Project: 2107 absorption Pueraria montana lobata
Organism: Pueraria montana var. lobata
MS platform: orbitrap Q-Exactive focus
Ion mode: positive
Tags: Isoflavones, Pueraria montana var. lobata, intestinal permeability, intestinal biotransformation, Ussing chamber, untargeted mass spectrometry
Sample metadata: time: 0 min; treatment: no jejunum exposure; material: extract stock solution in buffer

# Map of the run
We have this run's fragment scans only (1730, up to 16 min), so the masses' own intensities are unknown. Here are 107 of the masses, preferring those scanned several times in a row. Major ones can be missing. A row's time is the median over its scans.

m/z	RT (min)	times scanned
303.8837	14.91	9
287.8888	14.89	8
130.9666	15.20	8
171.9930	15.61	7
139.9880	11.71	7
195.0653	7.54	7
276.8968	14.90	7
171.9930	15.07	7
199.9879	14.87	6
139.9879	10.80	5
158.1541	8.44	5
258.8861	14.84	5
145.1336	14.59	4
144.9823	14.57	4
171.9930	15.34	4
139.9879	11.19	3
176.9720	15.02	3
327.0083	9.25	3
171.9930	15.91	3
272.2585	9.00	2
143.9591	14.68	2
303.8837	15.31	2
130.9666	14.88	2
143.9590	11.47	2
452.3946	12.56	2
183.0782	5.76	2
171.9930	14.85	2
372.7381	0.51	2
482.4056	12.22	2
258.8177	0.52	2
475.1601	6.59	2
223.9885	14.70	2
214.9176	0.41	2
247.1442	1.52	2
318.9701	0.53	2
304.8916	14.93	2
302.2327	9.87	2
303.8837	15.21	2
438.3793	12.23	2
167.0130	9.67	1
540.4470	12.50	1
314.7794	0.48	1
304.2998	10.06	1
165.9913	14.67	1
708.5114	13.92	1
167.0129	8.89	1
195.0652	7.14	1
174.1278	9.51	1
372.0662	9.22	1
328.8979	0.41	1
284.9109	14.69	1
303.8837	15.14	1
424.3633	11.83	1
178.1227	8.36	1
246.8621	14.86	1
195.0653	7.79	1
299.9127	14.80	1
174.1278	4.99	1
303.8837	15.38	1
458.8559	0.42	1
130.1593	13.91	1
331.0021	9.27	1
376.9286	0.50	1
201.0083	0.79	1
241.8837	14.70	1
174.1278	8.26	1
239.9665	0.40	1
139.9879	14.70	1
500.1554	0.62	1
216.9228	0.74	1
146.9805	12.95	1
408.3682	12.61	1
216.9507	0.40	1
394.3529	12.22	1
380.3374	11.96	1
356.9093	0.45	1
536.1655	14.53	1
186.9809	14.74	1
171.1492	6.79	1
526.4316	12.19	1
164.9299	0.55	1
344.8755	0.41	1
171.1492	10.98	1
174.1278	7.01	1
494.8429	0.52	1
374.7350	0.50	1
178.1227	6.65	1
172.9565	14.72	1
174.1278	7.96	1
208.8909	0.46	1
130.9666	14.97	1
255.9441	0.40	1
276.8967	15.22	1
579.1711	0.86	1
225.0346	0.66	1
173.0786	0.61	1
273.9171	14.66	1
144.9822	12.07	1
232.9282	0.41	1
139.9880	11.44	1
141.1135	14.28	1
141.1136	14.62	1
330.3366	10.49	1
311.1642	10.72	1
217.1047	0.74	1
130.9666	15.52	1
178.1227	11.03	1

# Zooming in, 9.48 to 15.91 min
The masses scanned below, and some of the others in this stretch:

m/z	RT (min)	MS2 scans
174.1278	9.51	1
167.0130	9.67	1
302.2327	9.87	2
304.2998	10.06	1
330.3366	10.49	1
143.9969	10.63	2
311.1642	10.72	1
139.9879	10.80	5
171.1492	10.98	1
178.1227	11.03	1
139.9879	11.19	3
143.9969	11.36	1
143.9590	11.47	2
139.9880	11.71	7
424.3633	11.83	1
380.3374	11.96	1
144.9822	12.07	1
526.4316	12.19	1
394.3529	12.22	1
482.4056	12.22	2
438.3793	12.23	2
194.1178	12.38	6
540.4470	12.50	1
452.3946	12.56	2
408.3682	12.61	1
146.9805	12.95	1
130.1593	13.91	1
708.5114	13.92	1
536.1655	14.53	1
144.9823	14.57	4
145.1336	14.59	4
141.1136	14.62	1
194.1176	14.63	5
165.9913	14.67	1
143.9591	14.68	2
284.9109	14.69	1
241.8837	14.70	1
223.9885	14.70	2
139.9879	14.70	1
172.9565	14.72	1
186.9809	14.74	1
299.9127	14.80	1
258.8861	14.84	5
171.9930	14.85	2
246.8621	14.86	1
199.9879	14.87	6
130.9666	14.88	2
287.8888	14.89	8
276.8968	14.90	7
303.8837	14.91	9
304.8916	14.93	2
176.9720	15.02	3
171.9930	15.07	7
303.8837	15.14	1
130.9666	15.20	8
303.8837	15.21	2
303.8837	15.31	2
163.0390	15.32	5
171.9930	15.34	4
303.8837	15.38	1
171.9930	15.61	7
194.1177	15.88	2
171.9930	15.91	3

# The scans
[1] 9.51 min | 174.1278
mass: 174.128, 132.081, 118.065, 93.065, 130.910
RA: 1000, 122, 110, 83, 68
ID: C12H16N+; most likely C12H15N as [M+H]+. No structure assigned. Estimated probability 0.90.
Peak formulas, by exact mass:
  174.128 = precursor
  132.081 = C9H10N+ (loss of C3H6)
  118.065 = C8H8N+ (loss of C4H8)
Possible structures for C12H15N [M+H]+ (probability):
  24% 1-Butyl-1H-indole, CCCCn1ccc2ccccc21
  4% 3-butyl-1H-indole, CCCCc1c[nH]c2ccccc12
  72% something else

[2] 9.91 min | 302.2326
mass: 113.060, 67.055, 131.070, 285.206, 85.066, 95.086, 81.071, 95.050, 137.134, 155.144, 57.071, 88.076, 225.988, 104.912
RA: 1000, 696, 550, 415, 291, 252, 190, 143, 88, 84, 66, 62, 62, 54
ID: C16H32NO4+; most likely C16H28O4 as [M+NH4]+. No structure assigned. Estimated probability 0.94.
Peak formulas, by exact mass:
  285.206 = C16H29O4+ (loss of NH3)
  155.144 = C10H19O+
  137.134 = C10H17+
  131.070 = C6H11O3+
  113.060 = C6H9O2+
  95.086 = C7H11+
  95.050 = C6H7O+
  85.066 = C5H9O+
  81.071 = C6H9+
  67.055 = C5H7+
  57.071 = C4H9+

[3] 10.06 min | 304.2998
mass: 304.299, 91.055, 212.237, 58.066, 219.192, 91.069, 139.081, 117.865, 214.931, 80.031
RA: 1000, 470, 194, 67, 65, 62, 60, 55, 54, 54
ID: [M]+ of C21H38N; a weak lead is Benzododecinium, CCCCCCCCCCCC[N+](C)(C)Cc1ccccc1 or something close to it. The call may need more than this one scan. Estimated probability 0.60.
Peak formulas, by exact mass:
  304.299 = precursor
  212.237 = C14H30N+ (loss of C7H8)
  91.055 = C7H7+
  58.066 = C3H8N+

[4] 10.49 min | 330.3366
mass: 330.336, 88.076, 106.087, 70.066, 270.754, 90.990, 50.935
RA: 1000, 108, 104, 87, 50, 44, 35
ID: Ion formula C20H44NO2+; adduct and structure open. Estimated probability 0.97.
Peak formulas, by exact mass:
  330.336 = precursor
  106.087 = C4H12NO2+
  88.076 = C4H10NO+
  70.066 = C4H8N+
Possible structures (probability):
  27% 2-[hexadecyl(2-hydroxyethyl)amino]ethanol, CCCCCCCCCCCCCCCCN(CCO)CCO as [M+H]+
  4% eicosanoate, CCCCCCCCCCCCCCCCCCCC(=O)O as [M+NH4]+
  69% something else

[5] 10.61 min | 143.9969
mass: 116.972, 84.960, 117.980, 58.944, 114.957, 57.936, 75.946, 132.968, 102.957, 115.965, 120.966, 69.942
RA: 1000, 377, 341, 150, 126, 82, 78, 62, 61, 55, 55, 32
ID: Likely inorganic or metal-containing ion. Estimated probability 0.80.

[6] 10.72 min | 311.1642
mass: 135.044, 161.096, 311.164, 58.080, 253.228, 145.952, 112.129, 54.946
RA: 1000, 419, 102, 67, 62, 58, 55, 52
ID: Tentatively Avobenzone, COc1ccc(C(=O)CC(=O)c2ccc(C(C)(C)C)cc2)cc1 (C20H22O3, [M+H]+). Estimated probability 0.61. Likely class: Linear 1,3-diarylpropanoids.
Peak formulas, by exact mass:
  311.164 = precursor
  161.096 = C11H13O+
  135.044 = C8H7O2+
Possible structures for C20H22O3 [M+H]+ (probability):
  61% Avobenzone, COc1ccc(C(=O)CC(=O)c2ccc(C(C)(C)C)cc2)cc1
  39% something else

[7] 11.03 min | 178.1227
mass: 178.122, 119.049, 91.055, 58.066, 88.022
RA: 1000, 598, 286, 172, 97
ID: Ion formula C11H16NO+; adduct and structure open. Estimated probability 1.00.
Peak formulas, by exact mass:
  178.122 = precursor
  119.049 = C8H7O+ (loss of C3H9N)
  91.055 = C7H7+ (loss of C4H9NO)
  58.066 = C3H8N+
Possible structures for C11H16NO [M]+ (probability):
  18% (3-formylphenyl)methyl-trimethylazanium, C[N+](C)(C)Cc1cccc(C=O)c1
  18% (2-formylphenyl)methyl-trimethylazanium, C[N+](C)(C)Cc1ccccc1C=O
  16% trimethyl(phenacyl)azanium, C[N+](C)(C)CC(=O)c1ccccc1
  4% (4-formylphenyl)methyl-trimethylazanium, C[N+](C)(C)Cc1ccc(C=O)cc1
  44% something else

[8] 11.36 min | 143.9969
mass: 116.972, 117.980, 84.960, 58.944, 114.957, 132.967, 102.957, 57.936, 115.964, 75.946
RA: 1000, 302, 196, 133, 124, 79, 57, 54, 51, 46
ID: Likely inorganic or metal-containing ion. Estimated probability 0.80.

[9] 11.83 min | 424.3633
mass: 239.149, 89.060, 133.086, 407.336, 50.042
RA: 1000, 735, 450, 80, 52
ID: [M+NH4]+ of C22H46O6; a weak lead is Laureth-5, CCCCCCCCCCCCOCCOCCOCCOCCOCCO or something close to it. Estimated probability 0.70. Likely class: Organooxygen compounds.
Peak formulas, by exact mass:
  407.336 = C22H47O6+ (loss of NH3)
  239.149 = C10H23O6+

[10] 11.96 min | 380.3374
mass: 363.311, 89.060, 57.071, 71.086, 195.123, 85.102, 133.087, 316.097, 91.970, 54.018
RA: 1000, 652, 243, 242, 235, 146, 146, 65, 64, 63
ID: [M+NH4]+ of C20H42O5; probably 3,6,9,12-Tetraoxatetracosan-1-ol, CCCCCCCCCCCCOCCOCCOCCOCCO or a near isomer. Estimated probability 0.77. Likely class: Organooxygen compounds.
Peak formulas, by exact mass:
  363.311 = C20H43O5+ (loss of NH3)
  195.123 = C8H19O5+
  85.102 = C6H13+
  71.086 = C5H11+
  57.071 = C4H9+

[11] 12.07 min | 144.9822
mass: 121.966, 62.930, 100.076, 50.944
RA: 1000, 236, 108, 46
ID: Likely inorganic or metal-containing ion. Estimated probability 0.65.

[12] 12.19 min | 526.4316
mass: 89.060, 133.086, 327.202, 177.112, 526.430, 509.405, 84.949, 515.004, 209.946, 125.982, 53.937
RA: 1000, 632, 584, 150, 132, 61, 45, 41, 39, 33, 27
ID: C27H60NO8+; most likely C27H56O8 as [M+NH4]+. No structure assigned. Estimated probability 0.98.
Peak formulas, by exact mass:
  526.430 = precursor
  509.405 = C27H57O8+ (loss of NH3)
  327.202 = C14H31O8+
Possible structures for C27H56O8 [M+NH4]+ (probability):
  19% CCCCCCCCCCCCCOCCOCCOCCOCCOCCOCCOCCO
  10% CCCCCCCCCCCC(C)OCCOCCOCCOCCOCCOCCOCCO (in silico)
  71% something else

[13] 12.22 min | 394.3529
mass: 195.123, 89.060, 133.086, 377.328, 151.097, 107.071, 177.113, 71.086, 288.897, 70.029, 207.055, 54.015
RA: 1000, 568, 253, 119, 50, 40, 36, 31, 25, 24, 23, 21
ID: C21H48NO5+; most likely C21H44O5 as [M+NH4]+. No structure assigned. Estimated probability 0.97. Likely class: Organooxygen compounds.
Peak formulas, by exact mass:
  377.328 = C21H45O5+ (loss of NH3)
  195.123 = C8H19O5+
  151.097 = C6H15O4+
Possible structures for C21H44O5 [M+NH4]+ (probability):
  13% 2-[2-[2-(2-tridecoxyethoxy)ethoxy]ethoxy]ethanol, CCCCCCCCCCCCCOCCOCCOCCOCCO
  6% 2-[2-[2-(2-tridecan-7-yloxyethoxy)ethoxy]ethoxy]ethanol, CCCCCCC(CCCCCC)OCCOCCOCCOCCO
  4% CCCCCCCCCCCC(C)OCCOCCOCCOCCO (in silico)
  77% something else

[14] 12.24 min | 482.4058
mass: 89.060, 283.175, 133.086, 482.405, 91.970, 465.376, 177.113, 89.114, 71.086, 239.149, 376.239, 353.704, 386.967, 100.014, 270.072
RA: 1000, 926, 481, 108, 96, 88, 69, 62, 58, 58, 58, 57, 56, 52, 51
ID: C25H56NO7+; most likely C25H52O7 as [M+NH4]+. No structure assigned. Estimated probability 0.90. Likely class: Organooxygen compounds.
Peak formulas, by exact mass:
  482.405 = precursor
  283.175 = C12H27O7+
  239.149 = C10H23O6+
  71.086 = C5H11+
Possible structures for C25H52O7 [M+NH4]+ (probability):
  28% CCCCCCCCCCCCCOCCOCCOCCOCCOCCOCCO
  6% CCCCCCCCCCCC(C)OCCOCCOCCOCCOCCOCCO (in silico)
  66% something else

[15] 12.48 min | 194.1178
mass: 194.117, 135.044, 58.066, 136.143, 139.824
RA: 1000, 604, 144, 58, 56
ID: C11H16NO2+; most likely C11H15NO2 as [M+H]+. No structure assigned. Estimated probability 0.93.
Peak formulas, by exact mass:
  194.117 = precursor
  135.044 = C8H7O2+ (loss of C3H9N)
  58.066 = C3H8N+
Possible structures for C11H15NO2 [M+H]+ (probability):
  14% 1,3-Benzodioxolylbutanamine, CCC(N)Cc1ccc2c(c1)OCO2
  86% something else

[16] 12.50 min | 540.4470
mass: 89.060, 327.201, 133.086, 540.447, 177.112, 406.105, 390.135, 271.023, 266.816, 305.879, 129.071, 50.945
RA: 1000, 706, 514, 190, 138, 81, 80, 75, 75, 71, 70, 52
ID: [M+NH4]+ of C28H58O8; a weak lead is CCCCCCCCCCCCCCOCCOCCOCCOCCOCCOCCOCCO or something close to it. Estimated probability 0.59. Likely class: Organooxygen compounds.
Peak formulas, by exact mass:
  540.447 = precursor
  327.201 = C14H31O8+

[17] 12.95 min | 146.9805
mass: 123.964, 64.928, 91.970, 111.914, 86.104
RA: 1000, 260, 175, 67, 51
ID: Likely inorganic or metal-containing ion. Estimated probability 0.65.

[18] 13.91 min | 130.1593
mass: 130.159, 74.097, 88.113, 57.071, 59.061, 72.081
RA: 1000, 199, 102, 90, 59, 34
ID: Ion formula C8H20N+; adduct and structure open. Estimated probability 1.00.
Peak formulas, by exact mass:
  130.159 = precursor
  88.113 = C5H14N+ (loss of C3H6)
  74.097 = C4H12N+ (loss of C4H8)
  72.081 = C4H10N+ (loss of C4H10)
  57.071 = C4H9+ (loss of C4H11N)

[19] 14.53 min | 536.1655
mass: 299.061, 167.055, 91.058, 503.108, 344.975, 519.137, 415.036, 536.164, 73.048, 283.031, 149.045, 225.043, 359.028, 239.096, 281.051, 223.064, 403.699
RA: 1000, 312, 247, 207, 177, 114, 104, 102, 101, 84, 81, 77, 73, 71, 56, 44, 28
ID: Likely siloxane background ion. Estimated probability 0.95.

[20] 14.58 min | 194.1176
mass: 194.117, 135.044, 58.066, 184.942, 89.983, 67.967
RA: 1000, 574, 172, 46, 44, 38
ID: Ion formula C11H16NO2+; adduct and structure open. Estimated probability 0.99.
Peak formulas, by exact mass:
  194.117 = precursor
  135.044 = C8H7O2+ (loss of C3H9N)

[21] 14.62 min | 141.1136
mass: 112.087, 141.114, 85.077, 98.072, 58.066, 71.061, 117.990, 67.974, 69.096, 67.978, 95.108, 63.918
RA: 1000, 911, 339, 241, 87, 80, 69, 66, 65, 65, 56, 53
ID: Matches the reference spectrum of Methenamine. Formula C6H12N4, ion [M+H]+, structure C1N2CN3CN1CN(C2)C3. Regioisomers cannot be ruled out by MS2.
Peak formulas, by exact mass:
  141.114 = precursor
  112.087 = C5H10N3+ (loss of CH3N)
  98.072 = C4H8N3+ (loss of C2H5N)
  85.077 = C4H9N2+ (loss of C2H4N2)
  71.061 = C3H7N2+ (loss of C3H6N2)
  58.066 = C3H8N+ (loss of C3H5N3)

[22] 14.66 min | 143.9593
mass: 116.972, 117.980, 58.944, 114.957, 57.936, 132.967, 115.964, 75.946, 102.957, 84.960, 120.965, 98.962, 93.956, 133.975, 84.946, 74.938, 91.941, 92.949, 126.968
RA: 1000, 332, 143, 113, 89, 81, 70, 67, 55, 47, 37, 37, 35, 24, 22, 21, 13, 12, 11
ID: Likely inorganic or metal-containing ion. Estimated probability 0.80.

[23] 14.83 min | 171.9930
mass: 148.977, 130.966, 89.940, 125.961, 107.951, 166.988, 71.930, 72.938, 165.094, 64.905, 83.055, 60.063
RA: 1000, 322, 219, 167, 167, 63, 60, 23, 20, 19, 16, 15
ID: Likely inorganic or metal-containing ion. Estimated probability 0.80.

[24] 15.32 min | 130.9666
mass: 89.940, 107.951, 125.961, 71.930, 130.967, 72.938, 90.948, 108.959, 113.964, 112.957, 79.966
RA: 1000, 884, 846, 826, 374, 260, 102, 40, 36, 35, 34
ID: Likely inorganic or metal-containing ion. Estimated probability 0.80.

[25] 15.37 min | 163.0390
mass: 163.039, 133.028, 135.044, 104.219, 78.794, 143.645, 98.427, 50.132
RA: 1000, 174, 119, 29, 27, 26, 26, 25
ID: Ion formula C9H7O3+; adduct and structure open. Estimated probability 0.97.
Peak formulas, by exact mass:
  163.039 = precursor
  135.044 = C8H7O2+ (loss of CO)
  133.028 = C8H5O2+ (loss of CH2O)

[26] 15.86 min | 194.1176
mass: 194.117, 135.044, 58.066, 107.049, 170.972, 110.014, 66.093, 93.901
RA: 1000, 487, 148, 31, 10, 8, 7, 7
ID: Tentatively (4-carboxyphenyl)methyl-trimethylazanium, C[N+](C)(C)Cc1ccc(C(=O)O)cc1 (C11H16NO2, [M]+). Estimated probability 0.58.
Peak formulas, by exact mass:
  194.117 = precursor
  135.044 = C8H7O2+ (loss of C3H9N)
  107.049 = C7H7O+ (loss of C4H9NO)
  58.066 = C3H8N+
Possible structures for C11H16NO2 [M]+ (probability):
  58% (4-carboxyphenyl)methyl-trimethylazanium, C[N+](C)(C)Cc1ccc(C(=O)O)cc1
  6% (3-carboxyphenyl)methyl-trimethylazanium, C[N+](C)(C)Cc1cccc(C(=O)O)c1
  36% something else

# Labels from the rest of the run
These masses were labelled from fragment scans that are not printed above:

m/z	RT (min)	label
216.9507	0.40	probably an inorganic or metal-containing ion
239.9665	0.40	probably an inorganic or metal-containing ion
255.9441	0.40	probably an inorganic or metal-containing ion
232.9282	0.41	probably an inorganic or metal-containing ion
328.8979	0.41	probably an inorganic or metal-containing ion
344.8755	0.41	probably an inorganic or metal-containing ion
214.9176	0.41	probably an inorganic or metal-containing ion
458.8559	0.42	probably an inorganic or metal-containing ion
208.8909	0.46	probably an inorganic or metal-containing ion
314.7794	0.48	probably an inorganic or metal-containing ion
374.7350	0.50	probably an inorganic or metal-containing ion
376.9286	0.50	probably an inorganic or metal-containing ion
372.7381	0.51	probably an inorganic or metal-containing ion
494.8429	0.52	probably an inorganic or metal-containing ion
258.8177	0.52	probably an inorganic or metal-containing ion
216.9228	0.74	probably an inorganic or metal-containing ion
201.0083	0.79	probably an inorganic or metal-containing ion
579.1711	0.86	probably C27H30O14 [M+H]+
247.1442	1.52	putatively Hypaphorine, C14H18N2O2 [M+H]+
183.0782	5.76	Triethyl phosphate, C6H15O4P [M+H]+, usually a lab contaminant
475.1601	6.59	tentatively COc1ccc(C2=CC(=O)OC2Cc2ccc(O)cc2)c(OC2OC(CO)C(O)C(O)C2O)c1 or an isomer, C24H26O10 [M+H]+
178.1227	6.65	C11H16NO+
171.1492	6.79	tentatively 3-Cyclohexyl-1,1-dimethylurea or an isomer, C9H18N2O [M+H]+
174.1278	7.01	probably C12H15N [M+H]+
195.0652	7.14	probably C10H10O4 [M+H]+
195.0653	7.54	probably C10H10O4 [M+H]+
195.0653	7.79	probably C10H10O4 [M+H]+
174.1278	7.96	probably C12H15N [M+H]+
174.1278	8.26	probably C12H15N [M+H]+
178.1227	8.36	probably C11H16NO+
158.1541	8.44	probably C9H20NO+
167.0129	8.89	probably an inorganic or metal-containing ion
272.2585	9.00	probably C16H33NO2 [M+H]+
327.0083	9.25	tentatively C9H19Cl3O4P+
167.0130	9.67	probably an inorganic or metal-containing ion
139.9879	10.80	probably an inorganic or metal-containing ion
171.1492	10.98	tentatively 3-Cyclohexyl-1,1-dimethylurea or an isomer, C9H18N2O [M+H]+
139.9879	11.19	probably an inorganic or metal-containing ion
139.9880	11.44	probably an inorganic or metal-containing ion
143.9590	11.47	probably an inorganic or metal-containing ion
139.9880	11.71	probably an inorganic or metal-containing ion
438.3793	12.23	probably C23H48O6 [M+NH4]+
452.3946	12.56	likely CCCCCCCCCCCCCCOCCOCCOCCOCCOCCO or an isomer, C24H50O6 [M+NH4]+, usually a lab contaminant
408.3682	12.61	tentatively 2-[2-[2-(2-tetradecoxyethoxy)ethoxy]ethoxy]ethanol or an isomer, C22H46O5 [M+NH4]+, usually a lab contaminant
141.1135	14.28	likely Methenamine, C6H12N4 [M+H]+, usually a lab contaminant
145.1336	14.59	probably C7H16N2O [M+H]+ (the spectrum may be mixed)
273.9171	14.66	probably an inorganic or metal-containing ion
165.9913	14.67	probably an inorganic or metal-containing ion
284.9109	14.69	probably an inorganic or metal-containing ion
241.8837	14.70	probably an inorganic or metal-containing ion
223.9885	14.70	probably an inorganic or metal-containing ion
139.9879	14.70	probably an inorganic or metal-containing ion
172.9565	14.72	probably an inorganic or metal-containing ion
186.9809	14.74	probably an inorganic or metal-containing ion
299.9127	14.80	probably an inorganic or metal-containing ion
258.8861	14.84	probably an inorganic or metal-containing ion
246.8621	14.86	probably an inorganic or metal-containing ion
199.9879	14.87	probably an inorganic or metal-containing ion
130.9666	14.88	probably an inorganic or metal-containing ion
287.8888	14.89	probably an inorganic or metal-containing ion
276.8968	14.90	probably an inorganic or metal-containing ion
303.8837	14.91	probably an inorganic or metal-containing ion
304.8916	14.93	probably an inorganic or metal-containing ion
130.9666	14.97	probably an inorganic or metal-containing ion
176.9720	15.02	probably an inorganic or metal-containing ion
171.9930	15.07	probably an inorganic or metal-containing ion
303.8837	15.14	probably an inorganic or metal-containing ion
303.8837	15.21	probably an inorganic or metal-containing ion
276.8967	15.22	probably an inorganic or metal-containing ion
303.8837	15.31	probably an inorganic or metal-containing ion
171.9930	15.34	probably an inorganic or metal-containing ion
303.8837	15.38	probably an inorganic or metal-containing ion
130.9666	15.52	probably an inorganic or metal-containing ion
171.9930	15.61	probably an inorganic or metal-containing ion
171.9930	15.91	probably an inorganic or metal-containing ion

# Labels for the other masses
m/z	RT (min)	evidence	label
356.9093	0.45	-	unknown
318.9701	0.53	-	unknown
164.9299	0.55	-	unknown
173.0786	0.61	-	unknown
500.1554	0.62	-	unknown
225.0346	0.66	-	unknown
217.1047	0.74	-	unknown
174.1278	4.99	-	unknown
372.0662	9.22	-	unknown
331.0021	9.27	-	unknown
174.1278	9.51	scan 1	probably C12H15N [M+H]+
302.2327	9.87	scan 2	probably C16H28O4 [M+NH4]+
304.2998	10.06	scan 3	tentatively Benzododecinium or an isomer, C21H38N [M]+, usually a lab contaminant
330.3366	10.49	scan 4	C20H44NO2+
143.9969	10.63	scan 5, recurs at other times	probably an inorganic or metal-containing ion (perhaps background, or a peak's tail)
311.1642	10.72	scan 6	tentatively Avobenzone, C20H22O3 [M+H]+
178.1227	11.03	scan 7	C11H16NO+
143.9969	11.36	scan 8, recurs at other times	probably an inorganic or metal-containing ion (perhaps background, or a peak's tail)
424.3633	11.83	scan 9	tentatively Laureth-5 or an isomer, C22H46O6 [M+NH4]+, usually a lab contaminant
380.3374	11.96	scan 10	likely 3,6,9,12-Tetraoxatetracosan-1-ol or an isomer, C20H42O5 [M+NH4]+, usually a lab contaminant
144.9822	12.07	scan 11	probably an inorganic or metal-containing ion
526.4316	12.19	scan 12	probably C27H56O8 [M+NH4]+
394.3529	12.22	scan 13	probably C21H44O5 [M+NH4]+
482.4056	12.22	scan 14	probably C25H52O7 [M+NH4]+
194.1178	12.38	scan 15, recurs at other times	probably C11H15NO2 [M+H]+ (perhaps background, or a peak's tail)
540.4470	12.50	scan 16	tentatively CCCCCCCCCCCCCCOCCOCCOCCOCCOCCOCCOCCO or an isomer, C28H58O8 [M+NH4]+, usually a lab contaminant
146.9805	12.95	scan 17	probably an inorganic or metal-containing ion
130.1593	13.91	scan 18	C8H20N+
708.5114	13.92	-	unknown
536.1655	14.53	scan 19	probably a siloxane background ion
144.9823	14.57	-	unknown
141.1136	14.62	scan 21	putatively Methenamine, C6H12N4 [M+H]+, usually a lab contaminant
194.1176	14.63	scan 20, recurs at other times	C11H16NO2+ (perhaps background, or a peak's tail)
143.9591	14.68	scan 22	probably an inorganic or metal-containing ion
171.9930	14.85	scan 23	probably an inorganic or metal-containing ion
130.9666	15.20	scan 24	probably an inorganic or metal-containing ion
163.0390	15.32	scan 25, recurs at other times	C9H7O3+ (perhaps background, or a peak's tail)
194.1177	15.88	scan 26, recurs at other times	tentatively (4-carboxyphenyl)methyl-trimethylazanium, C11H16NO2 [M]+, usually a lab contaminant (perhaps background, or a peak's tail)